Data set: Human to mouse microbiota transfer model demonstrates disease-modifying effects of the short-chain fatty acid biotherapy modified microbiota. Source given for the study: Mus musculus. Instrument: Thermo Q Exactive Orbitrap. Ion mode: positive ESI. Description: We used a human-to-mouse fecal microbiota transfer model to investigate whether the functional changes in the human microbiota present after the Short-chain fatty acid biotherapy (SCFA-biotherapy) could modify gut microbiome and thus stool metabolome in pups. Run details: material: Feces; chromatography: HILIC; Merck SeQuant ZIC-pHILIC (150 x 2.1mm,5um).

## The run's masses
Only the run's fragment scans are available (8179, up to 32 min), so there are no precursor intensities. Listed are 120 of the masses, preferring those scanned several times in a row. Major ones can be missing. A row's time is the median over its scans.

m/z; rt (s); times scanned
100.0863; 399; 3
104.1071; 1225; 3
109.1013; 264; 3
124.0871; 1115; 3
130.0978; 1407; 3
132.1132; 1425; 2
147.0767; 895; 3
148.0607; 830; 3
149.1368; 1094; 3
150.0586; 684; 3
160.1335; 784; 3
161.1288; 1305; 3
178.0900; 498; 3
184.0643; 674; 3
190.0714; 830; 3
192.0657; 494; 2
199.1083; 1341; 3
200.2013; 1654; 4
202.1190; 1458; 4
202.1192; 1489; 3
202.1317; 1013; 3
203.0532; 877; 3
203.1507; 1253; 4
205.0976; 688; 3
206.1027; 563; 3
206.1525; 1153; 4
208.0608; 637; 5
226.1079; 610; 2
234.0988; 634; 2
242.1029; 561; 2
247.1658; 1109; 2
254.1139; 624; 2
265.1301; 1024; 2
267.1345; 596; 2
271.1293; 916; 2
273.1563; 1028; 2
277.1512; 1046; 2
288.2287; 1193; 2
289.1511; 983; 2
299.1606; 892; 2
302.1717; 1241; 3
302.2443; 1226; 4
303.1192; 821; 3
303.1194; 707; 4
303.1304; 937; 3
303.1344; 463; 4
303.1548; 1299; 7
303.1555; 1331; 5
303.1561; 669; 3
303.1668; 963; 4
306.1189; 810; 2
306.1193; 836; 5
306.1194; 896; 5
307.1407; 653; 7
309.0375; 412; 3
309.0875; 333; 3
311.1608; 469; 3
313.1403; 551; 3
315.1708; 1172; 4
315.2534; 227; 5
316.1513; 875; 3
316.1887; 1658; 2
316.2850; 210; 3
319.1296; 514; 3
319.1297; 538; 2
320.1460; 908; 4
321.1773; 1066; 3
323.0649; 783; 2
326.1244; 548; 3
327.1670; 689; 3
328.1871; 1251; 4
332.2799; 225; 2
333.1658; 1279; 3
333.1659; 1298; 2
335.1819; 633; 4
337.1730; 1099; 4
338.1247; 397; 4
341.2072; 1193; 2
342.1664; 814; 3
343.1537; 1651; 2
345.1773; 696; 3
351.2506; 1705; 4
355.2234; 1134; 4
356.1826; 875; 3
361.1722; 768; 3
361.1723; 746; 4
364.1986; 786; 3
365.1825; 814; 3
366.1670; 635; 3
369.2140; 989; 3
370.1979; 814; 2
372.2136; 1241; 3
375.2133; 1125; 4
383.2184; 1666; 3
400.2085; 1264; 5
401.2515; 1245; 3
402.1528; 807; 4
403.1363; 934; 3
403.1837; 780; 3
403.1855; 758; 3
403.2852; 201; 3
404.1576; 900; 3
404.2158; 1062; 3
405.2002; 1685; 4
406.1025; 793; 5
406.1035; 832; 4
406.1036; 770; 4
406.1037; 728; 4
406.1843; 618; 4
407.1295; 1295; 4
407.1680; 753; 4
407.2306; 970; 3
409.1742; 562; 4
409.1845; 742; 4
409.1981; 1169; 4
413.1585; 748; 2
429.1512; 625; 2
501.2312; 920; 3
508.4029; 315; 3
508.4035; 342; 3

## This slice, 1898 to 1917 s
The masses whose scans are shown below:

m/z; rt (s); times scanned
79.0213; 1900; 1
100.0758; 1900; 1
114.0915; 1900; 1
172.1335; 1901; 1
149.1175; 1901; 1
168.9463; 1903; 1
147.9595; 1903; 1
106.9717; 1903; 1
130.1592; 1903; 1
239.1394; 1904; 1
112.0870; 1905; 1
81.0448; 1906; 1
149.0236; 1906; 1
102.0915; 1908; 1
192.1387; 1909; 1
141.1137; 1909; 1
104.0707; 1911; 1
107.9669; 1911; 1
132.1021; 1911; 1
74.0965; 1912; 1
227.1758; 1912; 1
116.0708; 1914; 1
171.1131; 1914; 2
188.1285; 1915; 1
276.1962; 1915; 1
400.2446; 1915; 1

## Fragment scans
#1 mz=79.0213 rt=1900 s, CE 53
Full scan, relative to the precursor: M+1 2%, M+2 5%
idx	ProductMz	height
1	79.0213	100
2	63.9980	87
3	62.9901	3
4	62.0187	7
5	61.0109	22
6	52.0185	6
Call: [M+H]+ of C2H6OS; probably Dimethyl sulfoxide, C[S+](C)[O-] or a near isomer.
Chance of each structure for C2H6OS [M+H]+: Dimethyl sulfoxide, C[S+](C)[O-]: 0.39 | something else: 0.61
Peak assignments: 79.0213 C2H7OS+ (precursor) | 61.0109 C2H5S+ (H2O lost)

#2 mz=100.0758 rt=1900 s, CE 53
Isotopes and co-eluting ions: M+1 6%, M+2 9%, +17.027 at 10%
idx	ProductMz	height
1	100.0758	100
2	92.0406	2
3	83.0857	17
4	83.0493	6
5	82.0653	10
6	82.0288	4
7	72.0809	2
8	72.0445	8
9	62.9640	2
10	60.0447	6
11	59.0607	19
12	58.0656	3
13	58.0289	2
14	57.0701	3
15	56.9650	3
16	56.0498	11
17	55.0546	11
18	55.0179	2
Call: Composition C5H10NO+; not identified further.
Peak assignments: 100.0758 C5H10NO+ (precursor) | 83.0493 C5H7O+ (NH3 lost) | 82.0653 C5H8N+ (H2O lost) | 72.0809 C4H10N+ (CO lost) | 72.0445 C3H6NO+ (C2H4 lost) | 60.0447 C2H6NO+ (C3H4 lost) | 58.0656 C3H8N+ (C2H2O lost) | 58.0289 C2H4NO+ (C3H6 lost) | 57.0701 C4H9+ (HNCO lost) | 56.0498 C3H6N+ (C2H4O lost) | 55.0546 C4H7+ (CH3NO lost) | 55.0179 C3H3O+ (C2H7N lost)

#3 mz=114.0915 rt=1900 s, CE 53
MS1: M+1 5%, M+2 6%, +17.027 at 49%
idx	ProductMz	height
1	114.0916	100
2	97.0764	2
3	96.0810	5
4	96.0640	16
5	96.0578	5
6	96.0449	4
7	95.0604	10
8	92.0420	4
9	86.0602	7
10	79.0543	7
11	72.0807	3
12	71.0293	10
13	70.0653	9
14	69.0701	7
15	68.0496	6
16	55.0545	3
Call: Composition C6H12NO+; not identified further.
Peak assignments: 114.0916 C6H12NO+ (precursor) | 96.0810 C6H10N+ (H2O lost) | 86.0602 C4H8NO+ (C2H4 lost) | 79.0543 C6H7+ (H2O + NH3 lost) | 72.0807 C4H10N+ (C2H2O lost) | 70.0653 C4H8N+ (C2H4O lost) | 69.0701 C5H9+ (CH3NO lost) | 68.0496 C4H6N+ (C2H6O lost) | 55.0545 C4H7+ (C2H5NO lost)

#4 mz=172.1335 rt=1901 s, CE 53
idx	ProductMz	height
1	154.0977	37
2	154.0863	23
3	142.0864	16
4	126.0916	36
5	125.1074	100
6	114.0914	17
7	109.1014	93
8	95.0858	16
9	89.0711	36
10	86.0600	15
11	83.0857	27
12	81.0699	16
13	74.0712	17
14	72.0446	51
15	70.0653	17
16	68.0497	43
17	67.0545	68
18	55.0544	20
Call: Likely formula C9H17NO2 ([M+H]+, ion C9H18NO2+). The spectrum may be mixed.
Peak assignments: 142.0864 C7H12NO2+ (C2H6 lost) | 126.0916 C7H12NO+ (C2H6O lost) | 114.0914 C6H12NO+ (C3H6O lost) | 109.1014 C8H13+ (CH5NO2 lost) | 95.0858 C7H11+ (C2H7NO2 lost) | 86.0600 C4H8NO+ (C5H10O lost) | 83.0857 C6H11+ (C3H7NO2 lost) | 81.0699 C6H9+ (C3H9NO2 lost) | 72.0446 C3H6NO+ | 70.0653 C4H8N+ | 68.0497 C4H6N+ | 67.0545 C5H7+ | 55.0544 C4H7+

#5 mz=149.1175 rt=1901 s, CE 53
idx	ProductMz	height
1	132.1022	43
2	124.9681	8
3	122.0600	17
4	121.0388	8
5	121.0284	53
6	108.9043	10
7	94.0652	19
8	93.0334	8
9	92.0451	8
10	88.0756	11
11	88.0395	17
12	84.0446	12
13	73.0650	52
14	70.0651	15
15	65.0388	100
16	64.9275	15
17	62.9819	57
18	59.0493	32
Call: By mass alone: 88.0756 C4H10NO+, 73.0650 C4H9O+, 70.0651 C4H8N+, 59.0493 C3H7O+. Possible markers: 70.0651 (proline immonium). The spectrum may be mixed.

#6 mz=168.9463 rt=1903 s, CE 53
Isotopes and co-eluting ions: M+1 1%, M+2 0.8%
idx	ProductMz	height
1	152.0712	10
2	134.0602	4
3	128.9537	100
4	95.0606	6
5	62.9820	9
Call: Not annotated.

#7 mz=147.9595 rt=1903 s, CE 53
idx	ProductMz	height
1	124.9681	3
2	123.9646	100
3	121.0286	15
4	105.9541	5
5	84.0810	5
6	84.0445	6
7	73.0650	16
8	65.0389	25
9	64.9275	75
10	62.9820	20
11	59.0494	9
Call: Unknown.

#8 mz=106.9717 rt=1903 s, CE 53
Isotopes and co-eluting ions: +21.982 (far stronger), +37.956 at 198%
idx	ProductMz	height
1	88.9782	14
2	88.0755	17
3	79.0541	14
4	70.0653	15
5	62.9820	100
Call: Losses from the precursor: CO2 to 62.9820.

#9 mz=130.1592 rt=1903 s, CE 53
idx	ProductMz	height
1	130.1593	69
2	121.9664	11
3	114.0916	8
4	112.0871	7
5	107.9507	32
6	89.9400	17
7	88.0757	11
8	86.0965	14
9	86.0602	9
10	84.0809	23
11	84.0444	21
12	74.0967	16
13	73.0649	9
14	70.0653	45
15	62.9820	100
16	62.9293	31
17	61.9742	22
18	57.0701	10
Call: Tentative composition C8H20N+. The spectrum may be mixed.

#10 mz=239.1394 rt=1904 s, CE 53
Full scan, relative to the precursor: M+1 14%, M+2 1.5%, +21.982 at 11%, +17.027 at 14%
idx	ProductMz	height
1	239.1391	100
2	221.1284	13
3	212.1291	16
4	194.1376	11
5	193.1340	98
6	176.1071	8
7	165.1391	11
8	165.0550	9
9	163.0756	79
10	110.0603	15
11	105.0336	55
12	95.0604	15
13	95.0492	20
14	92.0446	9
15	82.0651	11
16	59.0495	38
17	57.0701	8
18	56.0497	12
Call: Composition C12H19N2O3+; not identified further.
Peak assignments: 239.1391 C12H19N2O3+ (precursor) | 221.1284 C12H17N2O2+ (H2O lost) | 212.1291 C11H18NO3+ (HCN lost) | 193.1340 C11H17N2O+ (CH2O2 lost) | 176.1071 C11H14NO+ (CH5NO2 lost) | 165.1391 C10H17N2+ (C2H2O3 lost) | 165.0550 C9H9O3+ (C3H10N2 lost) | 163.0756 C10H11O2+ (C2H8N2O lost) | 110.0603 C6H8NO+ | 105.0336 C7H5O+ | 95.0604 C5H7N2+ | 95.0492 C6H7O+ | 82.0651 C5H8N+ | 59.0495 C3H7O+ | 57.0701 C4H9+ | 56.0497 C3H6N+

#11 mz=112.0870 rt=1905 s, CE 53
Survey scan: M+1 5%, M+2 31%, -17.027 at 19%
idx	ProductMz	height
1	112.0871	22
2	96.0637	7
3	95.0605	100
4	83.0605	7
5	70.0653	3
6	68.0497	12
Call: Composition C5H10N3+; not identified further.
Peak assignments: 112.0871 C5H10N3+ (precursor) | 95.0605 C5H7N2+ (NH3 lost) | 83.0605 C4H7N2+ (CH3N lost) | 68.0497 C4H6N+ (CH4N2 lost)

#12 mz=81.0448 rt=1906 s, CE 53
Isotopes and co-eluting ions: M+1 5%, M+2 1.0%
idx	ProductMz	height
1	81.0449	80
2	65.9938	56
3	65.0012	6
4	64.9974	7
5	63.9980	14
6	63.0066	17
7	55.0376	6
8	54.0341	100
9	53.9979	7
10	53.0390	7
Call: Likely formula C4H4N2 ([M+H]+, ion C4H5N2+).
Peak assignments: 81.0449 C4H5N2+ (precursor) | 54.0341 C3H4N+ (HCN lost)

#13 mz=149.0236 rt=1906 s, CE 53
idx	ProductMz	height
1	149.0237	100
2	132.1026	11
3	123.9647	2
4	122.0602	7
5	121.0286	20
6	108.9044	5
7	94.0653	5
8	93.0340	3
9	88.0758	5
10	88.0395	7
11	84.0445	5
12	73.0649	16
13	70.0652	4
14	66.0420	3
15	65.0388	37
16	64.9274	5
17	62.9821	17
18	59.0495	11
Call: Losses from the precursor: CO to 121.0286. By mass alone: 93.0340 C6H5O+, 88.0395 C3H6NO2+, 84.0445 C4H6NO+, 70.0652 C4H8N+. The spectrum may be mixed.

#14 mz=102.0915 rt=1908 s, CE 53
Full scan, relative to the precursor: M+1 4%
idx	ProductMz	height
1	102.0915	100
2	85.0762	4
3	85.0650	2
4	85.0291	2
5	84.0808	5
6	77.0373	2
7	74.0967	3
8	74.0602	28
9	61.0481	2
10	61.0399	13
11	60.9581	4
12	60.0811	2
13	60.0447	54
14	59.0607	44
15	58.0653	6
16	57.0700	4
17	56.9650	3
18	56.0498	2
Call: Composition C5H12NO+; not identified further.
Peak assignments: 102.0915 C5H12NO+ (precursor) | 85.0650 C5H9O+ (NH3 lost) | 84.0808 C5H10N+ (H2O lost) | 74.0967 C4H12N+ (CO lost) | 74.0602 C3H8NO+ (C2H4 lost) | 60.0447 C2H6NO+ (C3H6 lost) | 58.0653 C3H8N+ (C2H4O lost) | 57.0700 C4H9+ (CH3NO lost)

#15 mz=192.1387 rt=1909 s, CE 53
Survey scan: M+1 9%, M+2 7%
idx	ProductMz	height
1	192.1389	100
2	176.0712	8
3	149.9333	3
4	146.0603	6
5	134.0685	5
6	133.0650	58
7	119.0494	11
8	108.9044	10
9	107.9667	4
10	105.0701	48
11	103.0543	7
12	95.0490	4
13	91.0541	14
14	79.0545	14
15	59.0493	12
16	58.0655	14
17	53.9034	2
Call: Composition C12H18NO+; not identified further.
Peak assignments: 192.1389 C12H18NO+ (precursor) | 133.0650 C9H9O+ (C3H9N lost) | 119.0494 C8H7O+ (C4H11N lost) | 105.0701 C8H9+ (C4H9NO lost) | 103.0543 C8H7+ (C4H11NO lost) | 95.0490 C6H7O+ (C6H11N lost) | 91.0541 C7H7+ | 79.0545 C6H7+ | 59.0493 C3H7O+ | 58.0655 C3H8N+

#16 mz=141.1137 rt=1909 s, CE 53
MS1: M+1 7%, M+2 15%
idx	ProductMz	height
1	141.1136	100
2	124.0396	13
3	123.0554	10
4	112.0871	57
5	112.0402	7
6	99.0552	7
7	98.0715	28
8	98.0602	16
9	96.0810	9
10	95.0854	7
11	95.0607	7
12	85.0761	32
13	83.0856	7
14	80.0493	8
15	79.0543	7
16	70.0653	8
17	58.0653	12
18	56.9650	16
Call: Likely formula C6H12N4 ([M+H]+, ion C6H13N4+). The call may need more than this one scan.
Chance of each structure for C6H12N4 [M+H]+: Methenamine, C1N2CN3CN1CN(C2)C3: 0.47 | 1,3,5,7-tetrazatricyclo[5.1.1.13,5]decane, C1N2CN1CN1CN(C1)C2: 0.08 | 1,2,3,4,5,6,7,8-octahydropyrazino[2,3-b]pyrazine, C1CNC2=C(N1)NCCN2: 0.04 | 1,3,5-triazatricyclo[3.3.1.03,7]nonan-7-amine, NC12CN3CN(CN1C3)C2: 0.03 | something else: 0.38
Peak assignments: 141.1136 C6H13N4+ (precursor) | 112.0871 C5H10N3+ (CH3N lost) | 98.0715 C4H8N3+ (C2H5N lost) | 95.0607 C5H7N2+ (CH6N2 lost) | 85.0761 C4H9N2+ (C2H4N2 lost) | 80.0493 C5H6N+ (CH7N3 lost) | 70.0653 C4H8N+ (C2H5N3 lost) | 58.0653 C3H8N+ (C3H5N3 lost)

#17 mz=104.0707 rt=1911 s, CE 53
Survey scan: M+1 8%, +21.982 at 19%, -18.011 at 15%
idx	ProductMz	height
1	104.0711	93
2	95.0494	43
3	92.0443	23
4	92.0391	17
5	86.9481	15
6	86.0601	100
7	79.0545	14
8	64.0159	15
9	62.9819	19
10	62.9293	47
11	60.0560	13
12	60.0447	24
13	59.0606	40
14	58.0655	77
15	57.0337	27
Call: Likely formula C4H9NO2 ([M+H]+, ion C4H10NO2+).

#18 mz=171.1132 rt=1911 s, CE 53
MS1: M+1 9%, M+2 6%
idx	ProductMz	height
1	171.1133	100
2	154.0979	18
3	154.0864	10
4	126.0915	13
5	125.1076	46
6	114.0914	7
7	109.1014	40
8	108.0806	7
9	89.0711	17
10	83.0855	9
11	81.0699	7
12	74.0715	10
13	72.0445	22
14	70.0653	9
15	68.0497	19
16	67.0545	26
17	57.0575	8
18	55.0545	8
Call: Composition C8H15N2O2+; not identified further.
Peak assignments: 171.1133 C8H15N2O2+ (precursor) | 154.0864 C8H12NO2+ (NH3 lost) | 126.0915 C7H12NO+ (CH3NO lost) | 125.1076 C7H13N2+ (CH2O2 lost) | 114.0914 C6H12NO+ (C2H3NO lost) | 108.0806 C7H10N+ (CH5NO2 lost) | 89.0711 C3H9N2O+ (C5H6O lost) | 83.0855 C6H11+ (C2H4N2O2 lost) | 81.0699 C6H9+ (C2H6N2O2 lost) | 72.0445 C3H6NO+ (C5H9NO lost) | 70.0653 C4H8N+ | 68.0497 C4H6N+ | 67.0545 C5H7+ | 55.0545 C4H7+

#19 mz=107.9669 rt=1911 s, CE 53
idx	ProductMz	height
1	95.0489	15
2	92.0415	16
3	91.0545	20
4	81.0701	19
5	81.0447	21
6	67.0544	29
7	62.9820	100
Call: No annotation.

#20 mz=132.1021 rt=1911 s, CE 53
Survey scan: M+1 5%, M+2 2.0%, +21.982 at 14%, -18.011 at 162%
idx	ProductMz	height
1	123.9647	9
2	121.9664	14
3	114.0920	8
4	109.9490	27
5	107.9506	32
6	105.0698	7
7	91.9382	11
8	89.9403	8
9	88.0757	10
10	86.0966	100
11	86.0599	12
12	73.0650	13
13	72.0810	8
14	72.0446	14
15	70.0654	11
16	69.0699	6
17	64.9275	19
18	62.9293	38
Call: Likely formula C6H13NO2 ([M+H]+, ion C6H14NO2+). Class: Carboxylic acids and derivatives.
Chance of each structure for C6H13NO2 [M+H]+: Leucine, CC(C)CC(N)C(=O)O: 0.09 | Isoleucine, CCC(C)C(N)C(=O)O: 0.09 | something else: 0.82
Peak assignments: 114.0920 C6H12NO+ (H2O lost) | 88.0757 C4H10NO+ (C2H4O lost) | 86.0966 C5H12N+ (CH2O2 lost) | 86.0599 C4H8NO+ (C2H6O lost) | 73.0650 C4H9O+ (C2H5NO lost) | 72.0810 C4H10N+ (C2H4O2 lost) | 72.0446 C3H6NO+ (C3H8O lost) | 70.0654 C4H8N+ (C2H6O2 lost) | 69.0699 C5H9+ (CH5NO2 lost)

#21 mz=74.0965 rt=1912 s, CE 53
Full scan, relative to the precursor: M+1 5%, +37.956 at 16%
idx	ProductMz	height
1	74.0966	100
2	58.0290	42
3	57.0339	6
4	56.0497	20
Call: Tentative composition C4H12N+.

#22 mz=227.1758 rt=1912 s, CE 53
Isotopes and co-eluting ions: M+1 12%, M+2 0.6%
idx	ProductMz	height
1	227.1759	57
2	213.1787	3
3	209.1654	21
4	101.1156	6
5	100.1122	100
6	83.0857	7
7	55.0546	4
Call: Composition C12H23N2O2+; not identified further.
Peak assignments: 227.1759 C12H23N2O2+ (precursor) | 209.1654 C12H21N2O+ (H2O lost) | 100.1122 C6H14N+ | 83.0857 C6H11+

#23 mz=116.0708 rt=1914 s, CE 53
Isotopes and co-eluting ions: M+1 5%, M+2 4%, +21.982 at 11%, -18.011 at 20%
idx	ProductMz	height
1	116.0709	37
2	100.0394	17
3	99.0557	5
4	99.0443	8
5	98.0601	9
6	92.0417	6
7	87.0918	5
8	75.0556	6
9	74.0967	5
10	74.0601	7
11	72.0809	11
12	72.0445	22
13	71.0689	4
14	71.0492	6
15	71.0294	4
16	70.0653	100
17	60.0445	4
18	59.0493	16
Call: [M+H]+ of C5H9NO2, probably Proline, O=C(O)C1CCCN1.
Chance of each structure for C5H9NO2 [M+H]+: Proline, O=C(O)C1CCCN1: 0.72 | Allylglycine, C=CCC(N)C(=O)O: 0.04 | something else: 0.24
Peak assignments: 116.0709 C5H10NO2+ (precursor) | 100.0394 C4H6NO2+ (CH4 lost) | 99.0443 C5H7O2+ (NH3 lost) | 98.0601 C5H8NO+ (H2O lost) | 74.0601 C3H8NO+ (C2H2O lost) | 72.0809 C4H10N+ (CO2 lost) | 72.0445 C3H6NO+ (C2H4O lost) | 71.0492 C4H7O+ (CH3NO lost) | 70.0653 C4H8N+ pyrrolinium (proline/pyrrolidine immonium) | 60.0445 C2H6NO+ (C3H4O lost) | 59.0493 C3H7O+ (C2H3NO lost)

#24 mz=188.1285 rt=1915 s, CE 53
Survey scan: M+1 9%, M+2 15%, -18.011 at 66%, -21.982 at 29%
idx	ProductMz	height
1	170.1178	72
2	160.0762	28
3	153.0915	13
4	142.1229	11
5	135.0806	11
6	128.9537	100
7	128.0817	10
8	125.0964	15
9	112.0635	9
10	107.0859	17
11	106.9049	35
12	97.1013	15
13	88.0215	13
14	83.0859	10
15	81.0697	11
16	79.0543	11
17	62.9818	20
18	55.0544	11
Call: Composition C9H18NO3+; not identified further.

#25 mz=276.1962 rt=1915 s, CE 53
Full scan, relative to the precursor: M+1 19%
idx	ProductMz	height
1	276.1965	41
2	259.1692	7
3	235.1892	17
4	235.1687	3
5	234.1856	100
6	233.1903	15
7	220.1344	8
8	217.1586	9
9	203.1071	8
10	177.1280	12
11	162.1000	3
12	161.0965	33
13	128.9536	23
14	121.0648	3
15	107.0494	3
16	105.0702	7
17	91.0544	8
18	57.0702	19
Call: Likely formula C17H25NO2 ([M+H]+, ion C17H26NO2+).
Peak assignments: 276.1965 C17H26NO2+ (precursor) | 259.1692 C17H23O2+ (NH3 lost) | 234.1856 C15H24NO+ (C2H2O lost) | 233.1903 C16H25O+ (HNCO lost) | 220.1344 C13H18NO2+ (C4H8 lost) | 217.1586 C15H21O+ (C2H5NO lost) | 203.1071 C13H15O2+ (C4H11N lost) | 177.1280 C12H17O+ (C5H9NO lost) | 161.0965 C11H13O+ | 105.0702 C8H9+ | 91.0544 C7H7+ | 57.0702 C4H9+

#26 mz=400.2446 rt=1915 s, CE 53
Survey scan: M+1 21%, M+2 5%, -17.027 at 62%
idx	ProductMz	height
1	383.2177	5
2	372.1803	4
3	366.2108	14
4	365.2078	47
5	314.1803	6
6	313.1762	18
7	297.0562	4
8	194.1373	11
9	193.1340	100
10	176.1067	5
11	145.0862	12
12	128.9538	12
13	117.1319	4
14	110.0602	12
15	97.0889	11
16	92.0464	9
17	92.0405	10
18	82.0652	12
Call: Likely formula C19H30N2O6 ([M+NH4]+, ion C19H34N3O6+).
Peak assignments: 383.2177 C19H31N2O6+ (NH3 lost) | 365.2078 C19H29N2O5+ (H2O + NH3 lost) | 313.1762 C15H25N2O5+ (C4H9NO lost) | 193.1340 C11H17N2O+ | 176.1067 C11H14NO+ | 145.0862 C7H13O3+ | 110.0602 C6H8NO+ | 82.0652 C5H8N+

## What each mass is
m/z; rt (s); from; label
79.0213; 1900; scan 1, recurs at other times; likely Dimethyl sulfoxide or an isomer, C2H6OS [M+H]+, usually a lab contaminant (perhaps background, or a peak's tail)
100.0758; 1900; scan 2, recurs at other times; C5H10NO+ (perhaps background, or a peak's tail)
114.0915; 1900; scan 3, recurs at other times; C6H12NO+ (perhaps background, or a peak's tail)
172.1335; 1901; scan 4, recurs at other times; probably C9H17NO2 [M+H]+ (the spectrum may be mixed) (perhaps background, or a peak's tail)
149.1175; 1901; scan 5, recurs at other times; unlabelled (perhaps background, or a peak's tail)
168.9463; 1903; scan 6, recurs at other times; unlabelled (perhaps background, or a peak's tail)
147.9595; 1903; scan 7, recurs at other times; unlabelled (perhaps background, or a peak's tail)
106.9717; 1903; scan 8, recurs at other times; unlabelled (perhaps background, or a peak's tail)
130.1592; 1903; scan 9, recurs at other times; tentatively C8H20N+ (the spectrum may be mixed) (perhaps background, or a peak's tail)
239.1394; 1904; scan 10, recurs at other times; C12H19N2O3+ (perhaps background, or a peak's tail)
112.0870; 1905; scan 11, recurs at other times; C5H10N3+ (perhaps background, or a peak's tail)
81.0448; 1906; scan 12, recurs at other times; probably C4H4N2 [M+H]+ (perhaps background, or a peak's tail)
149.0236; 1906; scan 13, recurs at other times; unlabelled (perhaps background, or a peak's tail)
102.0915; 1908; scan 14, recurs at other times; C5H12NO+ (perhaps background, or a peak's tail)
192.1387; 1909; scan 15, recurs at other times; C12H18NO+ (perhaps background, or a peak's tail)
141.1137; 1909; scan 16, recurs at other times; probably C6H12N4 [M+H]+ (perhaps background, or a peak's tail)
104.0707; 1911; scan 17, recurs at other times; probably C4H9NO2 [M+H]+ (perhaps background, or a peak's tail)
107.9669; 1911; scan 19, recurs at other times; unlabelled (perhaps background, or a peak's tail)
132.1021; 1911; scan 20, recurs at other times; probably C6H13NO2 [M+H]+ (perhaps background, or a peak's tail)
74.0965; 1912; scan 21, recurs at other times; tentatively C4H12N+ (perhaps background, or a peak's tail)
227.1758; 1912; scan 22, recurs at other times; C12H23N2O2+ (perhaps background, or a peak's tail)
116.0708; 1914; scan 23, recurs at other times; likely Proline, C5H9NO2 [M+H]+ (perhaps background, or a peak's tail)
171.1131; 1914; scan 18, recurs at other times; C8H15N2O2+ (perhaps background, or a peak's tail)
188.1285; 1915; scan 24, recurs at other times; probably C9H18NO3+ (perhaps background, or a peak's tail)
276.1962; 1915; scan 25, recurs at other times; probably C17H25NO2 [M+H]+ (perhaps background, or a peak's tail)
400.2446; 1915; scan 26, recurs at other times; probably C19H30N2O6 [M+NH4]+ (perhaps background, or a peak's tail)